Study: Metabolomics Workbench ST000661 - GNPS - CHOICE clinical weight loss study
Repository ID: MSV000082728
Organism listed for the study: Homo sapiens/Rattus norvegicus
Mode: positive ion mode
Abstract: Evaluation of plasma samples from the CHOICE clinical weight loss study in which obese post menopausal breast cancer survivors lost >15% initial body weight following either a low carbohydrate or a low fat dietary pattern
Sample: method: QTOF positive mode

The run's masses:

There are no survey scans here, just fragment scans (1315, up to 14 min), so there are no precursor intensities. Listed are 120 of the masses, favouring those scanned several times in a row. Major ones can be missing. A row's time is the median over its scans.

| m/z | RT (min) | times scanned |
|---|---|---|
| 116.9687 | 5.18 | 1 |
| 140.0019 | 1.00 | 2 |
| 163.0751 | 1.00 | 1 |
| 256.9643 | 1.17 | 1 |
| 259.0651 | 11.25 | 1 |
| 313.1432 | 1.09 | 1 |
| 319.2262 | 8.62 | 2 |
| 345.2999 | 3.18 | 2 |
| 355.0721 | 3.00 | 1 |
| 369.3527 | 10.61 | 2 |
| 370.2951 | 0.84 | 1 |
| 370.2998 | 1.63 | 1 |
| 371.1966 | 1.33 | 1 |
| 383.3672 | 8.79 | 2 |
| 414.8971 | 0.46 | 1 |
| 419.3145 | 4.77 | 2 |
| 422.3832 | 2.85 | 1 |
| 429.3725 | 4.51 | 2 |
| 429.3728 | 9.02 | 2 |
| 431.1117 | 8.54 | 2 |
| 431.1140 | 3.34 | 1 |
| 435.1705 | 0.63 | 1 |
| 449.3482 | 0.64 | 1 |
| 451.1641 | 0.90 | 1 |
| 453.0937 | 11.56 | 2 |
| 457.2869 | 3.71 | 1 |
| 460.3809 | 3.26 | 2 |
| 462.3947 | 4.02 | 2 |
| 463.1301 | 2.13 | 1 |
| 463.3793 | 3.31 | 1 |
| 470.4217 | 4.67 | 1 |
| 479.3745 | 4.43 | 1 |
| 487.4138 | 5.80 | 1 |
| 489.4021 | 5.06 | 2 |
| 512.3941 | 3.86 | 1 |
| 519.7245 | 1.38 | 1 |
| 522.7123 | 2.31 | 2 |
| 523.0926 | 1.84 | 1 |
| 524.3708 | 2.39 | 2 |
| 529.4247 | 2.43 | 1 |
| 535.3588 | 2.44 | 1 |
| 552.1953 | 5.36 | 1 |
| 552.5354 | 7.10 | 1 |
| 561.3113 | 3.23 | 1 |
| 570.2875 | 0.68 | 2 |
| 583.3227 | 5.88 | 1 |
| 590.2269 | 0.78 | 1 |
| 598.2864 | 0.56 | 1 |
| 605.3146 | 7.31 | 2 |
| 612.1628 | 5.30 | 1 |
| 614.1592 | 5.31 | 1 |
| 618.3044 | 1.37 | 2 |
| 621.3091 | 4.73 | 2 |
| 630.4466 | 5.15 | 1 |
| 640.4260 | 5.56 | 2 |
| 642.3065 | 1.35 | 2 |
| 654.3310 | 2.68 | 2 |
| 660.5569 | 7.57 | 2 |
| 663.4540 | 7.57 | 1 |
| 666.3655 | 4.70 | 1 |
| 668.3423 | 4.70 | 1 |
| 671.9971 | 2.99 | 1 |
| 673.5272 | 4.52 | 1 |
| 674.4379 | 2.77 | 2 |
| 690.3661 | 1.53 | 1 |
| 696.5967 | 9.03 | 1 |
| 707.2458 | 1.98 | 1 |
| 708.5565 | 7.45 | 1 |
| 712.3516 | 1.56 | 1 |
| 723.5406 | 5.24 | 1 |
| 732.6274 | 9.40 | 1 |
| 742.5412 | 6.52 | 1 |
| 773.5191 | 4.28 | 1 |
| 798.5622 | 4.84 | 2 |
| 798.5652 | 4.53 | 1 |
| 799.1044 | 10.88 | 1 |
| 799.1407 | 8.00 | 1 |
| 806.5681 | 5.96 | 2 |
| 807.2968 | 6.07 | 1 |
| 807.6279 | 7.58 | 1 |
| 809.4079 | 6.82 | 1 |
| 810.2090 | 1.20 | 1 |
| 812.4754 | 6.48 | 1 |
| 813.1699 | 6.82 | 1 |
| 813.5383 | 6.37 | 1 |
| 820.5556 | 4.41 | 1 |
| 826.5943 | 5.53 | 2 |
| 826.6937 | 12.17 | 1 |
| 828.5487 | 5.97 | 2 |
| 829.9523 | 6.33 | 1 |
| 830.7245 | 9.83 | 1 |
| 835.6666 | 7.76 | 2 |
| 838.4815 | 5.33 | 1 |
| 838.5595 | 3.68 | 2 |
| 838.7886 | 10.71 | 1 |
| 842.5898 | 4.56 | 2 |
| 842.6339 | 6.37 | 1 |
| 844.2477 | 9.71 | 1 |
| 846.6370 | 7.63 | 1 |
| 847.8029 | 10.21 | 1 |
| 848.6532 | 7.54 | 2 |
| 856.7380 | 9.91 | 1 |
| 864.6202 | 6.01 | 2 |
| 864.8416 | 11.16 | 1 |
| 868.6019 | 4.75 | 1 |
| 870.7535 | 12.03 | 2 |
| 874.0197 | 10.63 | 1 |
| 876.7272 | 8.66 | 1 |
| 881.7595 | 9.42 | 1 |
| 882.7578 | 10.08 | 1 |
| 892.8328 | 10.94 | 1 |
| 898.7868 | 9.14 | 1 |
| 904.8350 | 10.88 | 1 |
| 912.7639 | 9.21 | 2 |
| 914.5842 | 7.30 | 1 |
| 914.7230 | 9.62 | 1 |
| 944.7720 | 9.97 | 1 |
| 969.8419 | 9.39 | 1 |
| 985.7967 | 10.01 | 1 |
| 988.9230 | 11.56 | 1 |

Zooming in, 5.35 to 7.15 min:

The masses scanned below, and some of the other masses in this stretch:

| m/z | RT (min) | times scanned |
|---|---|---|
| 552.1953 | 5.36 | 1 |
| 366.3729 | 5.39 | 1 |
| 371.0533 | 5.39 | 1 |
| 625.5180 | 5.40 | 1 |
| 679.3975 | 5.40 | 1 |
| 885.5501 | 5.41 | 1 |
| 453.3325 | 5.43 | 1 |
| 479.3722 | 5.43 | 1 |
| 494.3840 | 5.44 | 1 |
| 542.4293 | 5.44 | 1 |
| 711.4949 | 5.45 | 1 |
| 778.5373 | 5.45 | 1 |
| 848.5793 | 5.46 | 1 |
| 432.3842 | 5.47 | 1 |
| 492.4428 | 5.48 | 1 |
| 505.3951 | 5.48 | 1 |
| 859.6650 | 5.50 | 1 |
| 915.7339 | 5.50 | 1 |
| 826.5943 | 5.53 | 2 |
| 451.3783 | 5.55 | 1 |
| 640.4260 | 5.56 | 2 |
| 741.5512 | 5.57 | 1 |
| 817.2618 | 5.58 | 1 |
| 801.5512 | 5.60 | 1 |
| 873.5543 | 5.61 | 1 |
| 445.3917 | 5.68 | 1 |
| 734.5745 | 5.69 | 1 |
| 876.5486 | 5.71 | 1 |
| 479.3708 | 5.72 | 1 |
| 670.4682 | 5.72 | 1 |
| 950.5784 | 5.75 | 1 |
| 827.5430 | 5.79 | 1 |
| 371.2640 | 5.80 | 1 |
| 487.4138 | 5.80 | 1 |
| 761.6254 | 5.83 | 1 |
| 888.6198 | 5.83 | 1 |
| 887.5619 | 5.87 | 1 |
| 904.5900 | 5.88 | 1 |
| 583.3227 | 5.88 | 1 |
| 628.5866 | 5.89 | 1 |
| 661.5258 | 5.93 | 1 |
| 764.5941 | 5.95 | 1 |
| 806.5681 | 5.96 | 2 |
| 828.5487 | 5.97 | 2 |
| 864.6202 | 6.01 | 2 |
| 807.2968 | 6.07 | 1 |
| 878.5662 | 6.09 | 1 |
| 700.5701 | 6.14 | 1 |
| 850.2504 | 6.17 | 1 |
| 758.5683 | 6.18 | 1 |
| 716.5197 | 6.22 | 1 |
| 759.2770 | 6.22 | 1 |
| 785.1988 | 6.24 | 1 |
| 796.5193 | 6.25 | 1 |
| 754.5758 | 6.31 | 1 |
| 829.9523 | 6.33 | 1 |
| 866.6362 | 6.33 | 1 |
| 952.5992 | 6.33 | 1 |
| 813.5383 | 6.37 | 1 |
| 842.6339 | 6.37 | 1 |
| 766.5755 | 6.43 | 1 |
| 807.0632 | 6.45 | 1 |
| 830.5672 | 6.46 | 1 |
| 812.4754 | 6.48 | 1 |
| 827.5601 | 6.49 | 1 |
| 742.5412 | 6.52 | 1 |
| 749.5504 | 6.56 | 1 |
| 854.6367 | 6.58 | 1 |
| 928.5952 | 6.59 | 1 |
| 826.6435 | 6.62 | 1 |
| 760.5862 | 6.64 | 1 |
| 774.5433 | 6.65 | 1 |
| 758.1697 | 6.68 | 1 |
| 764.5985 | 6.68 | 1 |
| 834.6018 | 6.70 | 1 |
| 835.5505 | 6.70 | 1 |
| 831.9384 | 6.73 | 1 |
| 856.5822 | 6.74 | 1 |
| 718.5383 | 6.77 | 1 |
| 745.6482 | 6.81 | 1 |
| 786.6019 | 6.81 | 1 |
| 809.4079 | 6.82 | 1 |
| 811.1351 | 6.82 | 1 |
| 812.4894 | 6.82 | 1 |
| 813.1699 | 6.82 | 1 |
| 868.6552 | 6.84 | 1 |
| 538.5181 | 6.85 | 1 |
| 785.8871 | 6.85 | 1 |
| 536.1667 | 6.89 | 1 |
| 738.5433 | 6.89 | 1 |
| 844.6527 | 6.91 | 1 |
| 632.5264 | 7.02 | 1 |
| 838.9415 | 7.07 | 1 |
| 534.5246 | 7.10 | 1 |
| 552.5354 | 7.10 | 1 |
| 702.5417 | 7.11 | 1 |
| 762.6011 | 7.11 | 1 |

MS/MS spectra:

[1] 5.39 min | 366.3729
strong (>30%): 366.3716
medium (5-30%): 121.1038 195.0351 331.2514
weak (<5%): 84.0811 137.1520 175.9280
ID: Tentative composition C24H48NO+. A better scan would help confirm this.

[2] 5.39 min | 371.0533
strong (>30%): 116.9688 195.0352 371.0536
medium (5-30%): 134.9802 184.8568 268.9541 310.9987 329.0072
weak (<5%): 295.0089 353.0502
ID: Likely metal adduct ion. Confidence 0.78.

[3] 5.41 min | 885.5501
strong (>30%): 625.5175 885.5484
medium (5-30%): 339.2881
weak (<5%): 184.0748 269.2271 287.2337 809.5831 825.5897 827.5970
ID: Likely formula C47H81O13P ([M+H]+, ion C47H82O13P+). Confidence 0.97. Class: Glycerophospholipids.
Peak formulas, by exact mass: m/z 339.2881 C21H39O3+ | m/z 885.5484 C47H82O13P+ (precursor)

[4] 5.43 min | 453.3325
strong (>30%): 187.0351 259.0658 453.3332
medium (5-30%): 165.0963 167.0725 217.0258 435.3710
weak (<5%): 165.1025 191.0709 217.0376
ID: Tentative composition C28H46NaO3+. Another ion of the same compound would help confirm this.

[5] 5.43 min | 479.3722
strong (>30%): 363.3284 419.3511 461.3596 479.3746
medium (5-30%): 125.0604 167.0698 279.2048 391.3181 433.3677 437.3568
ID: Likely formula C29H50O5 ([M+H]+, ion C29H51O5+). Confidence 0.79.
Peak formulas, by exact mass: m/z 125.0604 C7H9O2+ | m/z 167.0698 C9H11O3+ | m/z 363.3284 C24H43O2+ | m/z 391.3181 C25H43O3+ (loss of C4H8O2) | m/z 419.3511 C27H47O3+ (loss of C2H4O2) | m/z 433.3677 C28H49O3+ (loss of CH2O2) | m/z 461.3596 C29H49O4+ (loss of H2O) | m/z 479.3746 C29H51O5+ (precursor)

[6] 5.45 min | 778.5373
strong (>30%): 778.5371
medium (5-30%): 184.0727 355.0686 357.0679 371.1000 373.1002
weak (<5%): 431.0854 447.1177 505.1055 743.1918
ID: phosphatidylcholine; PC 36:6; C44H76NO8P; [M+H]+.
Peak formulas, by exact mass: m/z 184.0727 C5H15NO4P+ | m/z 778.5371 C44H77NO8P+ (precursor)

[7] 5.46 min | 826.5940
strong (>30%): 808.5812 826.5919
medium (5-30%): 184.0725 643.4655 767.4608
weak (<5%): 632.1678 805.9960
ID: Likely the lipid PC 38:4;O (C46H84NO9P, [M+H]+). Confidence 0.71.
Peak formulas, by exact mass: m/z 184.0725 C5H15NO4P+ | m/z 808.5812 C46H83NO8P+ (loss of H2O) | m/z 826.5919 C46H85NO9P+ (precursor)

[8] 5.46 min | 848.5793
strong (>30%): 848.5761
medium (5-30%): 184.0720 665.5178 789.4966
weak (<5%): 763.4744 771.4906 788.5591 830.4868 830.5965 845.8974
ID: Comes out with scan 7, and together they fit one molecule, C46H84NO9P, as [M+H]+ there and [M+Na]+ here. So this ion is probably C46H84NNaO9P+.

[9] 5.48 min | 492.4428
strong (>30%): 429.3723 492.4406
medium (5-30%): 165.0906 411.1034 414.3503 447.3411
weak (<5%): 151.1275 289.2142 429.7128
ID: Tentative formulas, best first: C31H58NO3+ 0.48.

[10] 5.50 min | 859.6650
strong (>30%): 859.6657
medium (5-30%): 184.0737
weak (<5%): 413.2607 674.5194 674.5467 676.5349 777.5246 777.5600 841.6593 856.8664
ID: Tentative composition C51H92N2O6P+. A better scan would help confirm this. Confidence 0.66.
Peak formulas, by exact mass: m/z 184.0737 C5H15NO4P+ | m/z 674.5467 C38H77NO6P+ | m/z 841.6593 C51H90N2O5P+ (loss of H2O) | m/z 859.6657 C51H92N2O6P+ (precursor)

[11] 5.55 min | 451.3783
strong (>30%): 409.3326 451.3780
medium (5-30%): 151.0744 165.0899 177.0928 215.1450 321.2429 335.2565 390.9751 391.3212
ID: Neutral losses: C3H6 to 409.3326. Tentative formulas, best first: C28H51O4+ 0.65. The first would be C28H50O4 as [M+H]+. Assuming C28H51O4+: assigned ions: 409.3326 C25H45O4+, 391.3212 C25H43O3+, 335.2565 C21H35O3+, 321.2429 C20H33O3+, 165.0899 C10H13O2+, 151.0744 C9H11O2+.

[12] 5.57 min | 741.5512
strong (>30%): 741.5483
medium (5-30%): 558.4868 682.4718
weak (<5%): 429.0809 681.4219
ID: The ion is C39H79N2NaO7P+. A better scan would help confirm this.

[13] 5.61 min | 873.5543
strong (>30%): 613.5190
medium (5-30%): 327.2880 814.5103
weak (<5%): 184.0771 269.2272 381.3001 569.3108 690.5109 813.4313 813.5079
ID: Likely formula C46H81O13P ([M+H]+, ion C46H82O13P+). Confidence 0.92. Class: Glycerophospholipids.
Peak formulas, by exact mass: m/z 327.2880 C20H39O3+ | m/z 613.5190 C40H69O4+

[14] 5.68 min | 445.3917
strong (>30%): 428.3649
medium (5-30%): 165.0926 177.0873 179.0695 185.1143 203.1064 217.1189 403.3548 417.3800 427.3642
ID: Neutral losses: NH3 to 428.3649. Tentative formulas, best first: C27H49N4O+ 0.48.

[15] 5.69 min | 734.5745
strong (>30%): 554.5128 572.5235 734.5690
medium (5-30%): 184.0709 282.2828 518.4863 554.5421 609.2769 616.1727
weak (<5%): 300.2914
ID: C40H80NO10+ fits the precursor's mass; [M+H]+ of C40H79NO10. Structure not assigned.
Peak formulas, by exact mass: m/z 300.2914 C18H38NO2+ | m/z 554.5128 C34H68NO4+ | m/z 572.5235 C34H70NO5+

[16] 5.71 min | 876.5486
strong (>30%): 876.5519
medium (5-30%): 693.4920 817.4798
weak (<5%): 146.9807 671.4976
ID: Likely formula C50H80NO8P ([M+Na]+, ion C50H80NNaO8P+). Confidence 0.91.
Peak formulas, by exact mass: m/z 146.9807 C2H5NaO4P+ | m/z 693.4920 C47H65O4+ | m/z 817.4798 C47H71NaO8P+ (loss of C3H9N) | m/z 876.5519 C50H80NNaO8P+ (precursor)

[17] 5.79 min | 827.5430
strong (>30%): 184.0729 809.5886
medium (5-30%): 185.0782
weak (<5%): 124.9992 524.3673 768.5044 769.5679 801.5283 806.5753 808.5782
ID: Tentative composition C46H78NNaO8P+. What was isolated is the M+1 isotope of that ion.

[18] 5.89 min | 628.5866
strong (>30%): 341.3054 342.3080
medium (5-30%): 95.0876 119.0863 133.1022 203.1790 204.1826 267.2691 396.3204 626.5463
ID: Tentative composition C38H78NO5+.

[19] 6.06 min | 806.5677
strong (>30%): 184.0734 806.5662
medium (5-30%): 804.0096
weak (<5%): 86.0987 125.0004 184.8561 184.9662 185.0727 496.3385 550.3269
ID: PC 38:6, C46H80NO8P, [M+H]+; phosphatidylcholine by its class-specific fragments.
Peak formulas, by exact mass: m/z 125.0004 C2H6O4P+ | m/z 184.0734 C5H15NO4P+ | m/z 806.5662 C46H81NO8P+ (precursor)

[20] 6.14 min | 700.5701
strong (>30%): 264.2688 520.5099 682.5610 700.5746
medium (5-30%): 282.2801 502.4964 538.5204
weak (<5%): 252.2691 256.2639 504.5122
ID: HexCer 18:1;O2/16:0, C40H77NO8, [M+H]+; hexosylceramide by its class-specific fragments.
Peak formulas, by exact mass: m/z 252.2691 C17H34N+ | m/z 264.2688 C18H34N+ | m/z 282.2801 C18H36NO+ | m/z 502.4964 C34H64NO+ | m/z 520.5099 C34H66NO2+ | m/z 538.5204 C34H68NO3+ | m/z 682.5610 C40H76NO7+ (loss of H2O) | m/z 700.5746 C40H78NO8+ (precursor)

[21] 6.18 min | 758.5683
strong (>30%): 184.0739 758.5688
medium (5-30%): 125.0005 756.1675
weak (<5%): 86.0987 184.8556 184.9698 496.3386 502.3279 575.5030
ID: PC 34:2, C42H80NO8P, [M+H]+; phosphatidylcholine by its class-specific fragments.
Peak formulas, by exact mass: m/z 125.0005 C2H6O4P+ | m/z 184.0739 C5H15NO4P+ | m/z 758.5688 C42H81NO8P+ (precursor)

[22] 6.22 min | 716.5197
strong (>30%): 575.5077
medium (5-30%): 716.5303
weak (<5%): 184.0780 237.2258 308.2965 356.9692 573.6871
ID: Level 3: PE 34:2 | C39H74NO8P | [M+H]+.
Peak formulas, by exact mass: m/z 575.5077 C37H67O4+ | m/z 716.5303 C39H75NO8P+ (precursor)

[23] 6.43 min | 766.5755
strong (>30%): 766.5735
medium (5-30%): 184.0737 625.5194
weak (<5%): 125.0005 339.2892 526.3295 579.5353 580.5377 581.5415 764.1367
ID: Lipid: PC O-36:5 (C44H80NO7P, [M+H]+).
Peak formulas, by exact mass: m/z 184.0737 C5H15NO4P+ | m/z 339.2892 C21H39O3+ | m/z 766.5735 C44H81NO7P+ (precursor)

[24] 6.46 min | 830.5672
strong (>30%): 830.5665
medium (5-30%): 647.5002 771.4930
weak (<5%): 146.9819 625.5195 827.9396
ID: Likely formula C46H82NO8P ([M+Na]+, ion C46H82NNaO8P+). Confidence 0.74. Class: Glycerophospholipids.
Peak formulas, by exact mass: m/z 146.9819 C2H5NaO4P+ | m/z 771.4930 C43H73NaO8P+ (loss of C3H9N) | m/z 830.5665 C46H82NNaO8P+ (precursor)

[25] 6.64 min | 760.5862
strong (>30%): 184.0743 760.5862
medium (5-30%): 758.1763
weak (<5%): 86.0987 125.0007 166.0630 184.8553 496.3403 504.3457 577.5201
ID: [M+H]+ of PC 34:1, C42H82NO8P (rule-based lipid annotation).
Peak formulas, by exact mass: m/z 125.0007 C2H6O4P+ | m/z 184.0743 C5H15NO4P+ | m/z 760.5862 C42H83NO8P+ (precursor)

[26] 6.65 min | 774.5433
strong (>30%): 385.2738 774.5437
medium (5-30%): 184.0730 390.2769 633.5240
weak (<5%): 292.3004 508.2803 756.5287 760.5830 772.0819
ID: The ion is C45H77NO7P+. Confidence 1.00. Class: Glycerophospholipids.
Peak formulas, by exact mass: m/z 184.0730 C5H15NO4P+ | m/z 508.2803 C27H43NO6P+ | m/z 633.5240 C43H69O3+ | m/z 756.5287 C45H75NO6P+ (loss of H2O) | m/z 774.5437 C45H77NO7P+ (precursor)

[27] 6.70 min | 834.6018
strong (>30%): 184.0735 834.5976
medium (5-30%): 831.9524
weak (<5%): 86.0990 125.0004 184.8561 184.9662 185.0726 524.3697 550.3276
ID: phosphatidylcholine; PC 40:6; C48H84NO8P; [M+H]+.
Peak formulas, by exact mass: m/z 125.0004 C2H6O4P+ | m/z 184.0735 C5H15NO4P+ | m/z 834.5976 C48H85NO8P+ (precursor)

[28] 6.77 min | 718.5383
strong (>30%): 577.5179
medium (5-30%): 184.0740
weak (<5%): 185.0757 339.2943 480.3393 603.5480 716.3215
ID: The ion is C39H77NO8P+. Confidence 1.00. Class: Glycerophospholipids.
Peak formulas, by exact mass: m/z 184.0740 C5H15NO4P+ | m/z 577.5179 C37H69O4+ | m/z 603.5480 C36H76O4P+

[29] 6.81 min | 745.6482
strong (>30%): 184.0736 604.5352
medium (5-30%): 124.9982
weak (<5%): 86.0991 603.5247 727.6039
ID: Tentative formulas, best first: C43H89N2O5S+ 0.08.

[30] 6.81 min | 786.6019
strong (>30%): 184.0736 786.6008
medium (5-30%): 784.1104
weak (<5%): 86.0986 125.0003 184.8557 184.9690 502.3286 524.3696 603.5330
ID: Lipid: PC 36:2 (C44H84NO8P, [M+H]+).
Peak formulas, by exact mass: m/z 125.0003 C2H6O4P+ | m/z 184.0736 C5H15NO4P+ | m/z 524.3696 C26H55NO7P+ | m/z 786.6008 C44H85NO8P+ (precursor)

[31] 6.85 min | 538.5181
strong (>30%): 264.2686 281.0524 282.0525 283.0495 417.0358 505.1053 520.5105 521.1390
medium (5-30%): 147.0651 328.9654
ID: Lipid: Cer 18:1;O2/16:0 (C34H67NO3, [M+H]+).
Peak formulas, by exact mass: m/z 264.2686 C18H34N+ | m/z 520.5105 C34H66NO2+ (loss of H2O)

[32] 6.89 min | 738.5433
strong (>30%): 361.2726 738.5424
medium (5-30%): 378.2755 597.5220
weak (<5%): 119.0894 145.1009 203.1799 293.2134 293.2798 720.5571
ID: Likely formula C42H76NO7P ([M+H]+, ion C42H77NO7P+). Confidence 0.98. Class: Glycerophospholipids.
Peak formulas, by exact mass: m/z 203.1799 C15H23+ | m/z 361.2726 C23H37O3+ | m/z 378.2755 C19H41NO4P+ | m/z 597.5220 C40H69O3+ | m/z 738.5424 C42H77NO7P+ (precursor)

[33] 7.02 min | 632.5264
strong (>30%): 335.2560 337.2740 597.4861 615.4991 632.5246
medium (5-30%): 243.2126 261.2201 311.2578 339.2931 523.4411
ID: Lipid: DG 18:2_18:3 (C39H66O5, [M+NH4]+).
Peak formulas, by exact mass: m/z 243.2126 C18H27+ | m/z 261.2201 C18H29O+ | m/z 311.2578 C19H35O3+ | m/z 335.2560 C21H35O3+ | m/z 337.2740 C21H37O3+ | m/z 597.4861 C39H65O4+ (loss of H2O + NH3) | m/z 615.4991 C39H67O5+ (loss of NH3) | m/z 632.5246 C39H70NO5+ (precursor)

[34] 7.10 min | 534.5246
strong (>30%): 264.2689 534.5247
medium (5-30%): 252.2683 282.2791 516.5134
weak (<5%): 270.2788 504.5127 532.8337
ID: The ion is C35H68NO2+. Confidence 1.00. Class: Sphingolipids.
Peak formulas, by exact mass: m/z 252.2683 C17H34N+ | m/z 264.2689 C18H34N+ | m/z 282.2791 C18H36NO+ | m/z 504.5127 C34H66NO+ (loss of CH2O) | m/z 516.5134 C35H66NO+ (loss of H2O) | m/z 534.5247 C35H68NO2+ (precursor)

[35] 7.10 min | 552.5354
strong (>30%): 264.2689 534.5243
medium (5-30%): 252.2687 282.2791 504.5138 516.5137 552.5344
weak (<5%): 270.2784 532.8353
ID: [M+H]+ of Cer 18:1;O2/17:0, C35H69NO3 (rule-based lipid annotation).
Peak formulas, by exact mass: m/z 252.2687 C17H34N+ | m/z 264.2689 C18H34N+ | m/z 282.2791 C18H36NO+ | m/z 504.5138 C34H66NO+ (loss of CH4O2) | m/z 516.5137 C35H66NO+ (loss of 2 H2O) | m/z 534.5243 C35H68NO2+ (loss of H2O) | m/z 552.5344 C35H70NO3+ (precursor)

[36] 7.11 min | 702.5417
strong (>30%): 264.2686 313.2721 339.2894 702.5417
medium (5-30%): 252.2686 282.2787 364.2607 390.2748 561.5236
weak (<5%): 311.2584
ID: Likely formula C39H76NO7P ([M+H]+, ion C39H77NO7P+). Confidence 0.95.
Peak formulas, by exact mass: m/z 252.2686 C17H34N+ | m/z 264.2686 C18H34N+ | m/z 282.2787 C18H36NO+ | m/z 311.2584 C19H35O3+ | m/z 313.2721 C19H37O3+ | m/z 339.2894 C21H39O3+ | m/z 364.2607 C18H39NO4P+ | m/z 390.2748 C20H41NO4P+ | m/z 561.5236 C37H69O3+ | m/z 702.5417 C39H77NO7P+ (precursor)

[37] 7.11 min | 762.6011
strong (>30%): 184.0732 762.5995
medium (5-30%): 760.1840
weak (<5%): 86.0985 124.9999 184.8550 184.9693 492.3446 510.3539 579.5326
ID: Fragments are those of a phosphatidylcholine. Mass fits PC 34:0, C42H84NO8P, as [M+H]+. Sum composition; the individual chains are not resolved.
Peak formulas, by exact mass: m/z 124.9999 C2H6O4P+ | m/z 184.0732 C5H15NO4P+ | m/z 510.3539 C25H53NO7P+ | m/z 762.5995 C42H85NO8P+ (precursor)

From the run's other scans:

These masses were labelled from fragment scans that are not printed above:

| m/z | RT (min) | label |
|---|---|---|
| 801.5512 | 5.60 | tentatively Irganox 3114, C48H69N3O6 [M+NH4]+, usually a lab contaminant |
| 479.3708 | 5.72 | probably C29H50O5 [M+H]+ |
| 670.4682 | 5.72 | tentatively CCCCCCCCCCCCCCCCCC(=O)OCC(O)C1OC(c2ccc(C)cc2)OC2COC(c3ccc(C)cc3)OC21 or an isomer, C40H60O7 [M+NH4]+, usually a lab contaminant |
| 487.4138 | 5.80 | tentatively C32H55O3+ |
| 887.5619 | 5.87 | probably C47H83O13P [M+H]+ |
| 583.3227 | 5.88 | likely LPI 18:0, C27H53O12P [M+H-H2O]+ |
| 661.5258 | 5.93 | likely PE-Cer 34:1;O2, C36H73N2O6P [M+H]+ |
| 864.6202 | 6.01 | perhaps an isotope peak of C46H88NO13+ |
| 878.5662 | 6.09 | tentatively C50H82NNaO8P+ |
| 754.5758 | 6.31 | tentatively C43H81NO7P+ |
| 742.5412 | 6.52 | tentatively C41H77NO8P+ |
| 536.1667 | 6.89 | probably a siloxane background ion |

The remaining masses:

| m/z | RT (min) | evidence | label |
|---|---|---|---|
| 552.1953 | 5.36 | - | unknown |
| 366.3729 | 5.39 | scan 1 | tentatively C24H48NO+ |
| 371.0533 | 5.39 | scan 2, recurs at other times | probably a metal adduct ion (perhaps background, or a peak's tail) |
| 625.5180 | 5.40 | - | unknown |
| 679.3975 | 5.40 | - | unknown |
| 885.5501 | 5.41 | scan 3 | probably C47H81O13P [M+H]+ |
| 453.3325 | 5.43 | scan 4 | tentatively C28H46NaO3+ |
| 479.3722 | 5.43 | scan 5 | probably C29H50O5 [M+H]+ |
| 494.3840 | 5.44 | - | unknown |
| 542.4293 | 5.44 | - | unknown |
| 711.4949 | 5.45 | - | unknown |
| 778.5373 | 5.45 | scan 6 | PC 36:6, C44H76NO8P [M+H]+ |
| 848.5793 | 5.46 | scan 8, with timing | probably [M+Na]+ of the molecule that gives 826.5943 (likely PC 38:4;O) |
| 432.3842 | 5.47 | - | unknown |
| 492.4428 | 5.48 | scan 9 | unknown |
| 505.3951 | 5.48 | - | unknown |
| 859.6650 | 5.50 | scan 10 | tentatively C51H92N2O6P+ |
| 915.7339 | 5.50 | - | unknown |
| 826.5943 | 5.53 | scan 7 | likely PC 38:4;O, C46H84NO9P [M+H]+ |
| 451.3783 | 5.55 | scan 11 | unknown |
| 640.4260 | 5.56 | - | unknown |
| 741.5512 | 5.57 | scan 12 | probably C39H79N2NaO7P+ |
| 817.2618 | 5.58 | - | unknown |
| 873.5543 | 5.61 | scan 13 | probably C46H81O13P [M+H]+ |
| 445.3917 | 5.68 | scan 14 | unknown |
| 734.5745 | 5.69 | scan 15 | probably C40H79NO10 [M+H]+ |
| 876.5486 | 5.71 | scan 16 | probably C50H80NO8P [M+Na]+ |
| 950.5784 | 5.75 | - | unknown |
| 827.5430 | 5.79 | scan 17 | perhaps an isotope peak of C46H78NNaO8P+ |
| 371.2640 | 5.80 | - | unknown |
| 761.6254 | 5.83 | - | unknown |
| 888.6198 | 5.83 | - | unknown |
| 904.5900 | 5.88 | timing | probably [M+NH4]+ of the molecule that gives 887.5619 (C47H83O13P) |
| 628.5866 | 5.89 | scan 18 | tentatively C38H78NO5+ |
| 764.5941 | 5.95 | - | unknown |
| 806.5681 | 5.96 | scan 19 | PC 38:6, C46H80NO8P [M+H]+ |
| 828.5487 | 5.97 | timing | probably [M+Na]+ of the molecule that gives 806.5681 (PC 38:6) |
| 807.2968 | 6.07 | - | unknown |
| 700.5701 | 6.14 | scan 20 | HexCer 18:1;O2/16:0, C40H77NO8 [M+H]+ |
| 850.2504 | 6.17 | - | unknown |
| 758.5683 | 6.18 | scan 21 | PC 34:2, C42H80NO8P [M+H]+ |
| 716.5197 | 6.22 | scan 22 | PE 34:2, C39H74NO8P [M+H]+ |
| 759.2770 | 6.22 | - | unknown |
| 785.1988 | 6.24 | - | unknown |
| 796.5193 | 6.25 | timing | probably [M+K]+ of the molecule that gives 758.5683 (PC 34:2) |
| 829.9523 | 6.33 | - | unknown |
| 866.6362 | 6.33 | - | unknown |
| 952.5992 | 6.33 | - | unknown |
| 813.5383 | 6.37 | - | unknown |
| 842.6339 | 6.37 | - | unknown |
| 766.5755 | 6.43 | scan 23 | PC O-36:5, C44H80NO7P [M+H]+ |
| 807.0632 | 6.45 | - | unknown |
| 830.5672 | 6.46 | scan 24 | probably C46H82NO8P [M+Na]+ |
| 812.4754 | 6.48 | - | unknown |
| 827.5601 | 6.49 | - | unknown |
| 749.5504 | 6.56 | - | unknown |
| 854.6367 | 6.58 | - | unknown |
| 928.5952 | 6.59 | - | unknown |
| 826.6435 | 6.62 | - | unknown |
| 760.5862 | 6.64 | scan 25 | PC 34:1, C42H82NO8P [M+H]+ |
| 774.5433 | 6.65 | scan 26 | C45H77NO7P+ |
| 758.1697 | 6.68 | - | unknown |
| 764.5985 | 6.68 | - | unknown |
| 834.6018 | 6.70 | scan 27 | PC 40:6, C48H84NO8P [M+H]+ |
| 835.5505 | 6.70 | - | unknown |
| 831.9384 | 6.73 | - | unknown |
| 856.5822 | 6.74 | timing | probably [M+Na]+ of the molecule that gives 834.6018 (PC 40:6) |
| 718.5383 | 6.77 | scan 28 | C39H77NO8P+ |
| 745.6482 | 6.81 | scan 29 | unknown |
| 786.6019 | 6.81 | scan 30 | PC 36:2, C44H84NO8P [M+H]+ |
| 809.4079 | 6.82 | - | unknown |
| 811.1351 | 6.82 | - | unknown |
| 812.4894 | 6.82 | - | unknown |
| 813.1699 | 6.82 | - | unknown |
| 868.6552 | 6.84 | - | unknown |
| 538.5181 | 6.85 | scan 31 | Cer 18:1;O2/16:0, C34H67NO3 [M+H]+ |
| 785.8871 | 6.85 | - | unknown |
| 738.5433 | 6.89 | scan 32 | probably C42H76NO7P [M+H]+ |
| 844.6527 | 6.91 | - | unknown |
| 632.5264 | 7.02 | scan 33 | DG 18:2_18:3, C39H66O5 [M+NH4]+ |
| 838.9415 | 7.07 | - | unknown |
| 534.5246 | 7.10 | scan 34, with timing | probably [M+H-H2O]+ of the molecule that gives 552.5354 (Cer 18:1;O2/17:0) |
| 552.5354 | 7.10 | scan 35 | Cer 18:1;O2/17:0, C35H69NO3 [M+H]+ |
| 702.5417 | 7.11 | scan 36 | probably C39H76NO7P [M+H]+ |
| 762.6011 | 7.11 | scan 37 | PC 34:0, C42H84NO8P [M+H]+ |

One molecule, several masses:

- At 5.53 min, 2 masses probably come from one molecule, likely PC 38:4;O (C46H84NO9P): 826.5943 [M+H]+ and 848.5793 [M+Na]+.
- At 5.87 min, 2 masses probably come from one molecule, C47H83O13P: 887.5619 [M+H]+ and 904.5900 [M+NH4]+.
- At 5.96 min, 2 masses probably come from one molecule, PC 38:6 (C46H80NO8P): 806.5681 [M+H]+ and 828.5487 [M+Na]+.
- At 6.18 min, 2 masses probably come from one molecule, PC 34:2 (C42H80NO8P): 758.5683 [M+H]+ and 796.5193 [M+K]+.
- At 6.70 min, 2 masses probably come from one molecule, PC 40:6 (C48H84NO8P): 834.6018 [M+H]+ and 856.5822 [M+Na]+.
- At 7.10 min, 2 masses probably come from one molecule, Cer 18:1;O2/17:0 (C35H69NO3): 552.5354 [M+H]+ and 534.5246 [M+H-H2O]+.